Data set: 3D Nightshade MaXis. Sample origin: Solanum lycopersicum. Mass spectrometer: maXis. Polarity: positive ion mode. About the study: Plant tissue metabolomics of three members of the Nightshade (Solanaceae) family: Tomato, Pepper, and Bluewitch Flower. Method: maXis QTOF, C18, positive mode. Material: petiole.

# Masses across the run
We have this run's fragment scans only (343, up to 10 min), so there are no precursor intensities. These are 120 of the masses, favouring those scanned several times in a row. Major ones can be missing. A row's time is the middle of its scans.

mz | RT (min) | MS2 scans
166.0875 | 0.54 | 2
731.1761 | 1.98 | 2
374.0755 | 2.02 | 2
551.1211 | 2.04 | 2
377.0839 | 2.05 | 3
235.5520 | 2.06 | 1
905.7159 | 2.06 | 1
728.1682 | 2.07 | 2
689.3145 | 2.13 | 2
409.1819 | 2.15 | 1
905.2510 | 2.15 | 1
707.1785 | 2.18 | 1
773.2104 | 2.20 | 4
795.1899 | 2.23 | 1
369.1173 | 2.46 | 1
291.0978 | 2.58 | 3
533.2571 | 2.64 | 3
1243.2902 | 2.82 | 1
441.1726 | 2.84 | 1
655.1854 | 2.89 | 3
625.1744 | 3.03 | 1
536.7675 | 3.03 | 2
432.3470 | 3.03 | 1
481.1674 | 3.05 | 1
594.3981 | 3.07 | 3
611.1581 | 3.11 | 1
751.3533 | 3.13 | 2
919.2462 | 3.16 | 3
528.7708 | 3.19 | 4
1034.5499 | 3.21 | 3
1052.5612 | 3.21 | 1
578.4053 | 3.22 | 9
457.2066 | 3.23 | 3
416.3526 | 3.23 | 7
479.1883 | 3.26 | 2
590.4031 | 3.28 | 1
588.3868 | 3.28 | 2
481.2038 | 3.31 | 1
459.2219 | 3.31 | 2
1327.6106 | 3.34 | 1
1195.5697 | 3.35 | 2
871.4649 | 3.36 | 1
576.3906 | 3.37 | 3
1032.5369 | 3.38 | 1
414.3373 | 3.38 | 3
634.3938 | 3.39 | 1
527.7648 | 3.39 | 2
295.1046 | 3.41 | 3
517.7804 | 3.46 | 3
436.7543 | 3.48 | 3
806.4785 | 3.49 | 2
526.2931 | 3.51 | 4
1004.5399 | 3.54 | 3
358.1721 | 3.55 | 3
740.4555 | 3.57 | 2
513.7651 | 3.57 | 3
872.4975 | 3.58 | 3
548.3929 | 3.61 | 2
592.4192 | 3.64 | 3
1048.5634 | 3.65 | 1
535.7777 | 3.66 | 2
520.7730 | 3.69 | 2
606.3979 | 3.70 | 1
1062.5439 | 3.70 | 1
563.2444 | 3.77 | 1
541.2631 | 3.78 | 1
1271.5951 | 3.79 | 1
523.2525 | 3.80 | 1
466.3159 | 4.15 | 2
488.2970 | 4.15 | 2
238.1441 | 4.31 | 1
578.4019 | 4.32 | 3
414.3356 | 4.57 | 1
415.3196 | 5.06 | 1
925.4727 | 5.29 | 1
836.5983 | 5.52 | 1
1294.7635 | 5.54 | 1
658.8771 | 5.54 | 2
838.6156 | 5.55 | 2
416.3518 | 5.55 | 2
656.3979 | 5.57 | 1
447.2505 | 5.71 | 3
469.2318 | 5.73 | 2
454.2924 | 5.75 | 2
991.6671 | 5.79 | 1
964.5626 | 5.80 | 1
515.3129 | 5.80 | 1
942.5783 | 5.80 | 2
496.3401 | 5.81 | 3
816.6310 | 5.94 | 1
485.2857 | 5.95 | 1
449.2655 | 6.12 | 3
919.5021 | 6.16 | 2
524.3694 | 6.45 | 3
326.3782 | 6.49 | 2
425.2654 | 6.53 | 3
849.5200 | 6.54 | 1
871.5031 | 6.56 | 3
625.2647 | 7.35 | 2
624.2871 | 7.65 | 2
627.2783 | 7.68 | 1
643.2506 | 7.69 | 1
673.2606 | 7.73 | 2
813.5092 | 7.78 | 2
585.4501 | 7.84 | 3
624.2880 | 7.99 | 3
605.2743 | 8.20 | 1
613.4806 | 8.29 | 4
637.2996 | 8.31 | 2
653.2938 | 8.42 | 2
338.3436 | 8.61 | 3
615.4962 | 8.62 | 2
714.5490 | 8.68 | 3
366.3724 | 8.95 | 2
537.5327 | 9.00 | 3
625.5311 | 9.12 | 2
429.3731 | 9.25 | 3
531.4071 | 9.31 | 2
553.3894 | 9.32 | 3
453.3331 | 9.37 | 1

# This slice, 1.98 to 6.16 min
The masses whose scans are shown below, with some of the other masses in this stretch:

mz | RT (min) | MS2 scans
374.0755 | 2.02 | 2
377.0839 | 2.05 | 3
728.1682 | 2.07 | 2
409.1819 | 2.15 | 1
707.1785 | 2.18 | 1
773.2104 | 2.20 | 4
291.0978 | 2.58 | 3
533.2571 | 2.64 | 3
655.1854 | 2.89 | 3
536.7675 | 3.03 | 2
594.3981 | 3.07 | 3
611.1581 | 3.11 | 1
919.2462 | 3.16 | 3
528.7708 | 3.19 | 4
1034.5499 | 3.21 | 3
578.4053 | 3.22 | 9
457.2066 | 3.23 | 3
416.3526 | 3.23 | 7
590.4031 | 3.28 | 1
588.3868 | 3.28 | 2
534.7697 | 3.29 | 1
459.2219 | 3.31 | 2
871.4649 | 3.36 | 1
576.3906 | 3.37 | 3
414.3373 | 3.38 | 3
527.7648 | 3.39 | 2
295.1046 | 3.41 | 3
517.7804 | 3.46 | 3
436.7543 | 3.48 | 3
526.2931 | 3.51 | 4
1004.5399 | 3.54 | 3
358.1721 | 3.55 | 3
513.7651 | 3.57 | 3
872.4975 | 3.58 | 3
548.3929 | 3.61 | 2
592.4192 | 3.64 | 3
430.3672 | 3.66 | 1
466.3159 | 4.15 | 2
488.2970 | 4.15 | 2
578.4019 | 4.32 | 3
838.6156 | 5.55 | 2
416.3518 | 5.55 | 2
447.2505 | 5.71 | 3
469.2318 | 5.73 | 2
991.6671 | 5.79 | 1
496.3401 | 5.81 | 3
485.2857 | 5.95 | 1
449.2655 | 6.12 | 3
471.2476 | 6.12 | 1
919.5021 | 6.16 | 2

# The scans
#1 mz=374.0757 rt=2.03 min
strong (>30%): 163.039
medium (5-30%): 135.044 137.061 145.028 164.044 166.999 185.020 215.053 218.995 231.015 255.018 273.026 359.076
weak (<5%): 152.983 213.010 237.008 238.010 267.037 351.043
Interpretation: No annotation.

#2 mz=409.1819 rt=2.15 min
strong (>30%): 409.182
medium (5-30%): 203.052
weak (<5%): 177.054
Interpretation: Tentative composition C19H30NaO8+. A better scan would help confirm this.
Ranked candidates for C19H30O8 [M+Na]+:
CC(=O)C1OC1C1=C(C)CC(OC2OC(CO)C(O)C(O)C2O)CC1(C)C 0.11
CC1=C(O)C(=O)CC(C)(C)C1C=CC(C)OC1OC(CO)C(O)C(O)C1O 0.07
CC1=C(C=CC(C)OC2OC(CO)C(O)C(O)C2O)C(C)(C)CC(=O)C1O 0.05
CC1=C(C=CC(C)OC2OC(CO)C(O)C(O)C2O)C(C)(C)C(O)C(=O)C1 0.03
none of these 0.74

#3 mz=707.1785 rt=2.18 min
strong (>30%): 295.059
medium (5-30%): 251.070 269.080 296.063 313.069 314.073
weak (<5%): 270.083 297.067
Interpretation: [M+H]+ of C32H34O18; best candidate, uncertain: O=C(OC1CC(O)(C(=O)O)CC(O)C1O)C1=Cc2cc(O)c(O)cc2C(c2ccc(O)c(O)c2)C1C(=O)OC1CC(O)(C(=O)O)CC(O)C1O.
Ranked candidates for C32H34O18 [M+H]+:
O=C(OC1CC(O)(C(=O)O)CC(O)C1O)C1=Cc2cc(O)c(O)cc2C(c2ccc(O)c(O)c2)C1C(=O)OC1CC(O)(C(=O)O)CC(O)C1O 0.51
O=C(C=Cc1cc(O)c2c(c1)C(c1ccc(O)c(O)c1)C(C(=O)OC1CC(O)(C(=O)O)CC(O)C1O)O2)OC1CC(O)(C(=O)O)CC(O)C1O 0.04
O=C(C=Cc1ccc(O)c2c1C(C(=O)OC1CC(O)(C(=O)O)CC(O)C1O)C(c1ccc(O)c(O)c1)O2)OC1CC(O)(C(=O)O)CC(O)C1O 0.04
O=C(C=Cc1cc(O)c2c(c1)C(C(=O)OC1CC(O)(C(=O)O)CC(O)C1O)C(c1ccc(O)c(O)c1)O2)OC1CC(O)(C(=O)O)CC(O)C1O 0.03
none of these 0.38
Annotated peaks:
295.059 = C17H11O5+
269.080 = C16H13O4+
251.070 = C16H11O3+

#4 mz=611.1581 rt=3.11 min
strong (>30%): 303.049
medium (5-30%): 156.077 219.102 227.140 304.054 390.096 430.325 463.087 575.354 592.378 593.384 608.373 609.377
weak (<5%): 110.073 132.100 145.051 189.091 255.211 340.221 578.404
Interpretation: Composition C27H31O16+; not identified further.
Ranked candidates:
Delphinidin 3-rutinoside, CC1OC(OCC2OC(Oc3cc4c(O)cc(O)cc4[o+]c3-c3cc(O)c(O)c(O)c3)C(O)C(O)C2O)C(O)C(O)C1O as [M]+ 0.11
RUTIN, CC1OC(OCC2OC(Oc3c(-c4ccc(O)c(O)c4)oc4cc(O)cc(O)c4c3=O)C(O)C(O)C2O)C(O)C(O)C1O as [M+H]+ 0.03
none of these 0.86
Annotated peaks:
463.087 = C21H19O12+
303.049 = C15H11O7+
255.211 = C19H27+
219.102 = C13H15O3+
189.091 = C12H13O2+
145.051 = C6H9O4+

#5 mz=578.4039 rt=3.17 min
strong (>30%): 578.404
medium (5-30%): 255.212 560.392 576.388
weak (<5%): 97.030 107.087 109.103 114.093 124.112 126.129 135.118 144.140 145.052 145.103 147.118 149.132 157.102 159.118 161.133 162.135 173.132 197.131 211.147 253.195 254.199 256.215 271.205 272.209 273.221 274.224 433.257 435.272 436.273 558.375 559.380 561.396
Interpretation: Likely formula C33H55NO7 ([M+H]+, ion C33H56NO7+).
Ranked candidates for C33H55NO7 [M+H]+:
CC1CCC2(NC1)OC1CC3C4CCC5CC(OC6OC(CO)C(O)C(O)C6O)CCC5(C)C4CCC3(C)C1C2C 0.47
Capsicastrine, CC1CCC(C(C)C2C(O)CC3C4CC=C5CC(OC6OC(CO)C(O)C(O)C6O)CCC5(C)C4CCC32C)NC1 0.19
none of these 0.34
Annotated peaks:
578.404 = C33H56NO7+ (precursor)
560.392 = C33H54NO6+ (H2O lost)
273.221 = C19H29O+
271.205 = C19H27O+
255.212 = C19H27+
253.195 = C19H25+
161.133 = C12H17+
159.118 = C12H15+
157.102 = C12H13+
147.118 = C11H15+
114.093 = C6H12NO+

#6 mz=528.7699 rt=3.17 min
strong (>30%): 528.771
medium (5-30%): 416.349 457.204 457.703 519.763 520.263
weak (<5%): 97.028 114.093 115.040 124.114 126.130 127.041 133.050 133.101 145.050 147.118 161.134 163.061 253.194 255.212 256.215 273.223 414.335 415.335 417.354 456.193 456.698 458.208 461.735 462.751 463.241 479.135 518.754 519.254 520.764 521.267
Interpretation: Small ions: 147.118 C11H15+, 126.130 C8H16N+, 124.114 C8H14N+.

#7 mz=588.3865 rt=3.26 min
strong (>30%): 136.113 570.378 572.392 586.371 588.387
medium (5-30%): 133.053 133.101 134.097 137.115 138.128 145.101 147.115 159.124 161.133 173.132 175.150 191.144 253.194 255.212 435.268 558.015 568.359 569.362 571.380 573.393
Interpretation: Losses from the precursor: H2O to 570.378. Small ions: 161.133 C12H17+, 136.113 C9H14N+.

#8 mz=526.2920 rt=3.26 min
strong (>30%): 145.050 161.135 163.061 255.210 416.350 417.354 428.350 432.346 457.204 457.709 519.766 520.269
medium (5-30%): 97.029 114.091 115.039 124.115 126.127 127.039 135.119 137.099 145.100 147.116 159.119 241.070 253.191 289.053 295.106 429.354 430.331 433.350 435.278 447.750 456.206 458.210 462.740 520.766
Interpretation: Small ions: 159.119 C12H15+, 135.119 C10H15+, 126.127 C8H16N+.

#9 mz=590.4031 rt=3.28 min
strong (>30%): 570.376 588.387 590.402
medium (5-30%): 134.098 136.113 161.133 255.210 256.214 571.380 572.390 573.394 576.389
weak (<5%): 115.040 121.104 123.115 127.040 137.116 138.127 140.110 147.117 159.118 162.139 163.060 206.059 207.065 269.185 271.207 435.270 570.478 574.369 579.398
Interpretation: Small ions: 161.133 C12H17+, 136.113 C9H14N+, 134.098 C9H12N+. Formula candidates: C29H56N3O9+, score 0.16.

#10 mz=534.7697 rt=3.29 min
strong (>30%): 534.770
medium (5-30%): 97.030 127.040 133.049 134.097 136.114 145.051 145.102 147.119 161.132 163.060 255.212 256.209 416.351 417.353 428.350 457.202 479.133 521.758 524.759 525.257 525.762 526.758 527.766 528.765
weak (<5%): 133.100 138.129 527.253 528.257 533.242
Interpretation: Small ions: 145.102 C11H13+, 138.129 C9H16N+, 136.114 C9H14N+, 97.030 C5H5O2+.

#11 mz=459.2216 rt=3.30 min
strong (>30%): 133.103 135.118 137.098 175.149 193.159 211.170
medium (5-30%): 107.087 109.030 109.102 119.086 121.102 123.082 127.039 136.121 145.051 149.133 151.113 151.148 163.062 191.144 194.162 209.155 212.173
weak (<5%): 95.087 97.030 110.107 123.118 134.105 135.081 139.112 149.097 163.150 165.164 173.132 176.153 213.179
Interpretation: [M+H]+ of C22H34O10; a weak lead is CC1=CC(=O)CC(C)(C)C1CCC(C)OC1OC(COC(=O)CC(=O)O)C(O)C(O)C1O or something close to it.
Annotated peaks:
211.170 = C13H23O2+
209.155 = C13H21O2+
193.159 = C13H21O+
191.144 = C13H19O+
175.149 = C13H19+
173.132 = C13H17+
165.164 = C12H21+
163.062 = C6H11O5+
151.148 = C11H19+
151.113 = C10H15O+
149.133 = C11H17+
145.051 = C6H9O4+
139.112 = C9H15O+
137.098 = C9H13O+
135.118 = C10H15+
135.081 = C9H11O+
133.103 = C10H13+
127.039 = C6H7O3+
123.082 = C8H11O+
121.102 = C9H13+
119.086 = C9H11+
109.102 = C8H13+
109.030 = C6H5O2+
107.087 = C8H11+
95.087 = C7H11+

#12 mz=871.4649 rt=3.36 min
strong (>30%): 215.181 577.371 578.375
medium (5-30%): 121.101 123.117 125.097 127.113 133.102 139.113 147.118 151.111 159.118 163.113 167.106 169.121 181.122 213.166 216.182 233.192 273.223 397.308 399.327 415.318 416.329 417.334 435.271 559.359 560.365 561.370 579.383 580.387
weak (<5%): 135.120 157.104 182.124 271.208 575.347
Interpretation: Likely formula C44H70O17 ([M+H]+, ion C44H71O17+). A better scan would help confirm this.
Ranked candidates for C44H70O17 [M+H]+:
CC1=C(CCC(C)COC2OC(CO)C(O)C(O)C2O)OC2CC3C4CC=C5CC(OC6OC(CO)C(OC7OCC(O)C(O)C7O)C(O)C6O)CCC5(C)C4CCC3(C)C12 0.04
Capsicoside C3, CC1CCC2(OC1)OC1CC3C4CC=C5CC(OC6OC(CO)C(OC7OC(CO)C(O)C(OC8OCC(O)C(O)C8O)C7O)C(O)C6O)CCC5(C)C4CCC3(C)C1C2C 0.04
CC1CCC2(OC1)OC1CC3C4CC=C5CC(OC6OC(CO)C(OC7OC(COC8OCC(O)C(O)C8O)C(O)C(O)C7O)C(O)C6O)CCC5(C)C4CCC3(C)C1C2C (in silico) 0.03
none of these 0.89
Annotated peaks:
577.371 = C33H53O8+
575.347 = C29H51O11+
561.370 = C29H53O10+
435.271 = C32H35O+
399.327 = C27H43O2+
273.223 = C19H29O+
271.208 = C19H27O+
233.192 = C16H25O+
215.181 = C16H23+
213.166 = C16H21+
181.122 = C11H17O2+
169.121 = C10H17O2+
167.106 = C10H15O2+
163.113 = C11H15O+
159.118 = C12H15+
151.111 = C10H15O+
147.118 = C11H15+
139.113 = C9H15O+
133.102 = C10H13+
127.113 = C8H15O+
125.097 = C8H13O+
123.117 = C9H15+
121.101 = C9H13+

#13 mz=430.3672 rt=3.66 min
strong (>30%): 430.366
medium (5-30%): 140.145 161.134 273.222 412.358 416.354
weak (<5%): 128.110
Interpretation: Composition C28H48NO2+; not identified further.
Annotated peaks:
430.366 = C28H48NO2+ (precursor)
416.354 = C27H46NO2+ (CH2 lost)
412.358 = C28H46NO+ (H2O lost)
273.222 = C19H29O+
161.134 = C12H17+
140.145 = C9H18N+

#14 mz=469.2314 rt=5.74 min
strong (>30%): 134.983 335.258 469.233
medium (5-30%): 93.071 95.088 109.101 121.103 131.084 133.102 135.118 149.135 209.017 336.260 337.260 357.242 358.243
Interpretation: Likely formula C22H39O7P ([M+Na]+, ion C22H39NaO7P+).
Annotated peaks:
469.233 = C22H39NaO7P+ (precursor)
135.118 = C10H15+
134.983 = CH5NaO4P+
133.102 = C10H13+
121.103 = C9H13+
93.071 = C7H9+

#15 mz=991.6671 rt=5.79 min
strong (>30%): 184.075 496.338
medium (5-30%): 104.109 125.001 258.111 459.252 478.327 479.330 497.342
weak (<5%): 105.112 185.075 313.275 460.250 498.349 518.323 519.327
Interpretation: Composition C48H101N2O14P2+; not identified further. Class: Glycerophospholipids.
Annotated peaks:
258.111 = C8H21NO6P+
184.075 = C5H15NO4P+
125.001 = C2H6O4P+

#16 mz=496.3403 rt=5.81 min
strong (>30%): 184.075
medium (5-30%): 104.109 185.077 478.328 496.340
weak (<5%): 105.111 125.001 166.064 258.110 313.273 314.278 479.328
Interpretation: lysophosphatidylcholine; LPC 16:0; C24H50NO7P; [M+H]+.
Annotated peaks:
496.340 = C24H51NO7P+ (precursor)
478.328 = C24H49NO6P+ (H2O lost)
313.273 = C19H37O3+
104.109 = C5H14NO+

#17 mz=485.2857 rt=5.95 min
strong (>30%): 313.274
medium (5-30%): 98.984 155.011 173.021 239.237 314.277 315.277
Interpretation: Lipid LPG 16:0 (C22H45O9P, [M+H]+), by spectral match. The spectrum gives chain length, not branching or attachment site.
Annotated peaks:
313.274 = C19H37O3+
239.237 = C16H31O+
173.021 = C3H10O6P+
155.011 = C3H8O5P+

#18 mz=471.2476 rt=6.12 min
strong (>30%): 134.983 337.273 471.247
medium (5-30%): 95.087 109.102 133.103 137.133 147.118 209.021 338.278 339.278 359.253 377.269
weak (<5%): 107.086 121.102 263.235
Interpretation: [M+Na]+ of C22H41O7P; a weak lead is CCCCCC=CCC=CCCCCCCCC(=O)OCC(O)COP(=O)(O)OC or something close to it. Class: Glycerophospholipids.
Annotated peaks:
471.247 = C22H41NaO7P+ (precursor)
377.269 = C21H38NaO4+ (CH3O3P lost)
263.235 = C16H32NaO+
147.118 = C11H15+
137.133 = C10H17+
134.983 = CH5NaO4P+
133.103 = C10H13+
121.102 = C9H13+
109.102 = C8H13+
107.086 = C8H11+
95.087 = C7H11+

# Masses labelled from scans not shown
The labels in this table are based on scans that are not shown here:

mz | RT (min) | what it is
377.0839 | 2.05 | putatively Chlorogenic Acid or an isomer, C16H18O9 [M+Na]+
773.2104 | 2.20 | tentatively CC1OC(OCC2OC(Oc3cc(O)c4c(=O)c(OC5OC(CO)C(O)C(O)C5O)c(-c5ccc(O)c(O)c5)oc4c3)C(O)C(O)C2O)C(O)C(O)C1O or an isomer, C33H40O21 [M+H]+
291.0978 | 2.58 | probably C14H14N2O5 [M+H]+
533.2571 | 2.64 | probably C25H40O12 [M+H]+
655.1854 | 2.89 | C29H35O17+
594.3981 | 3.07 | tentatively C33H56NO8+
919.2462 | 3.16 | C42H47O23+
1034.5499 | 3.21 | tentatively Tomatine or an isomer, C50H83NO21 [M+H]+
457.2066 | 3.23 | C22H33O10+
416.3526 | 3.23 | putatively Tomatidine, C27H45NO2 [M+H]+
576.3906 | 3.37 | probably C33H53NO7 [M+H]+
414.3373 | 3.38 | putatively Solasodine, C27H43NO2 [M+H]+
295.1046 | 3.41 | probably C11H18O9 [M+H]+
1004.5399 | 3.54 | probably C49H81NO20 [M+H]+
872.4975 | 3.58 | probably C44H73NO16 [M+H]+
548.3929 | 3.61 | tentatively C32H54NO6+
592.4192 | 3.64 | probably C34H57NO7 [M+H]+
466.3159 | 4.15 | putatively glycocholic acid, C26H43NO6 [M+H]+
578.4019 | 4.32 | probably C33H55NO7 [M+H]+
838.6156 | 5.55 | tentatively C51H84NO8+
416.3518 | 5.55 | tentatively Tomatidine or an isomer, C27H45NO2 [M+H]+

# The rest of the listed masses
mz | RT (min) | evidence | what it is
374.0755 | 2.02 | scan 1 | unlabelled
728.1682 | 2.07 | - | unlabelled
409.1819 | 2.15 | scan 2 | tentatively C19H30NaO8+
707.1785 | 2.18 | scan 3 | tentatively O=C(OC1CC(O)(C(=O)O)CC(O)C1O)C1=Cc2cc(O)c(O)cc2C(c2ccc(O)c(O)c2)C1C(=O)OC1CC(O)(C(=O)O)CC(O)C1O, C32H34O18 [M+H]+
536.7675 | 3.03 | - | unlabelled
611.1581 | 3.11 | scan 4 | C27H31O16+
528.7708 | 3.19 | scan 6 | unlabelled
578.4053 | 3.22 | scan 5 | probably C33H55NO7 [M+H]+
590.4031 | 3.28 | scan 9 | unlabelled
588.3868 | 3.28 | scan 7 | unlabelled
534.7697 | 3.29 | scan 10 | unlabelled
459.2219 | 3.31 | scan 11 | tentatively CC1=CC(=O)CC(C)(C)C1CCC(C)OC1OC(COC(=O)CC(=O)O)C(O)C(O)C1O or an isomer, C22H34O10 [M+H]+
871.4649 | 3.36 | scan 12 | probably C44H70O17 [M+H]+
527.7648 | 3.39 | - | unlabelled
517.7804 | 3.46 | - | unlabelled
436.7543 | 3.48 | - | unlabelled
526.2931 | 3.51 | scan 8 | unlabelled
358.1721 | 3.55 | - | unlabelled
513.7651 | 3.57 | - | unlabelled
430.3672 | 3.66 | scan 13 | C28H48NO2+
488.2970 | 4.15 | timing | probably [M+Na]+ of the molecule that gives 466.3159 (putatively glycocholic acid)
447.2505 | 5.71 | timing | probably [M+H]+ of the molecule that gives 469.2318 (C22H39O7P)
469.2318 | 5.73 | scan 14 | probably C22H39O7P [M+Na]+
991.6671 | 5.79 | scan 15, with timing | probably [2M+H]+ of the molecule that gives 496.3401 (LPC 16:0)
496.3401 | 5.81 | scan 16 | LPC 16:0, C24H50NO7P [M+H]+
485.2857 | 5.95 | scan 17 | putatively LPG 16:0, C22H45O9P [M+H]+
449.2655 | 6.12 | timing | probably [M+H]+ of the molecule that gives 471.2476 (tentatively CCCCCC=CCC=CCCCCCCCC(=O)OCC(O)COP(=O)(O)OC or an isomer)
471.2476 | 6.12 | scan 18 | tentatively CCCCCC=CCC=CCCCCCCCC(=O)OCC(O)COP(=O)(O)OC or an isomer, C22H41O7P [M+Na]+
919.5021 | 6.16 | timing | probably [2M+Na]+ of the molecule that gives 471.2476 (tentatively CCCCCC=CCC=CCCCCCCCC(=O)OCC(O)COP(=O)(O)OC or an isomer)

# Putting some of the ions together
- At 4.15 min, 2 masses probably come from one molecule, putatively glycocholic acid (C26H43NO6): 466.3159 [M+H]+ and 488.2970 [M+Na]+.
- At 5.73 min, 2 masses probably come from one molecule, C22H39O7P: 469.2318 [M+Na]+ and 447.2505 [M+H]+.
- At 5.81 min, 2 masses probably come from one molecule, LPC 16:0 (C24H50NO7P): 496.3401 [M+H]+ and 991.6671 [2M+H]+.
- At 6.12 min, 3 masses probably come from one molecule, tentatively CCCCCC=CCC=CCCCCCCCC(=O)OCC(O)COP(=O)(O)OC or an isomer (C22H41O7P): 471.2476 [M+Na]+, 449.2655 [M+H]+ and 919.5021 [2M+Na]+.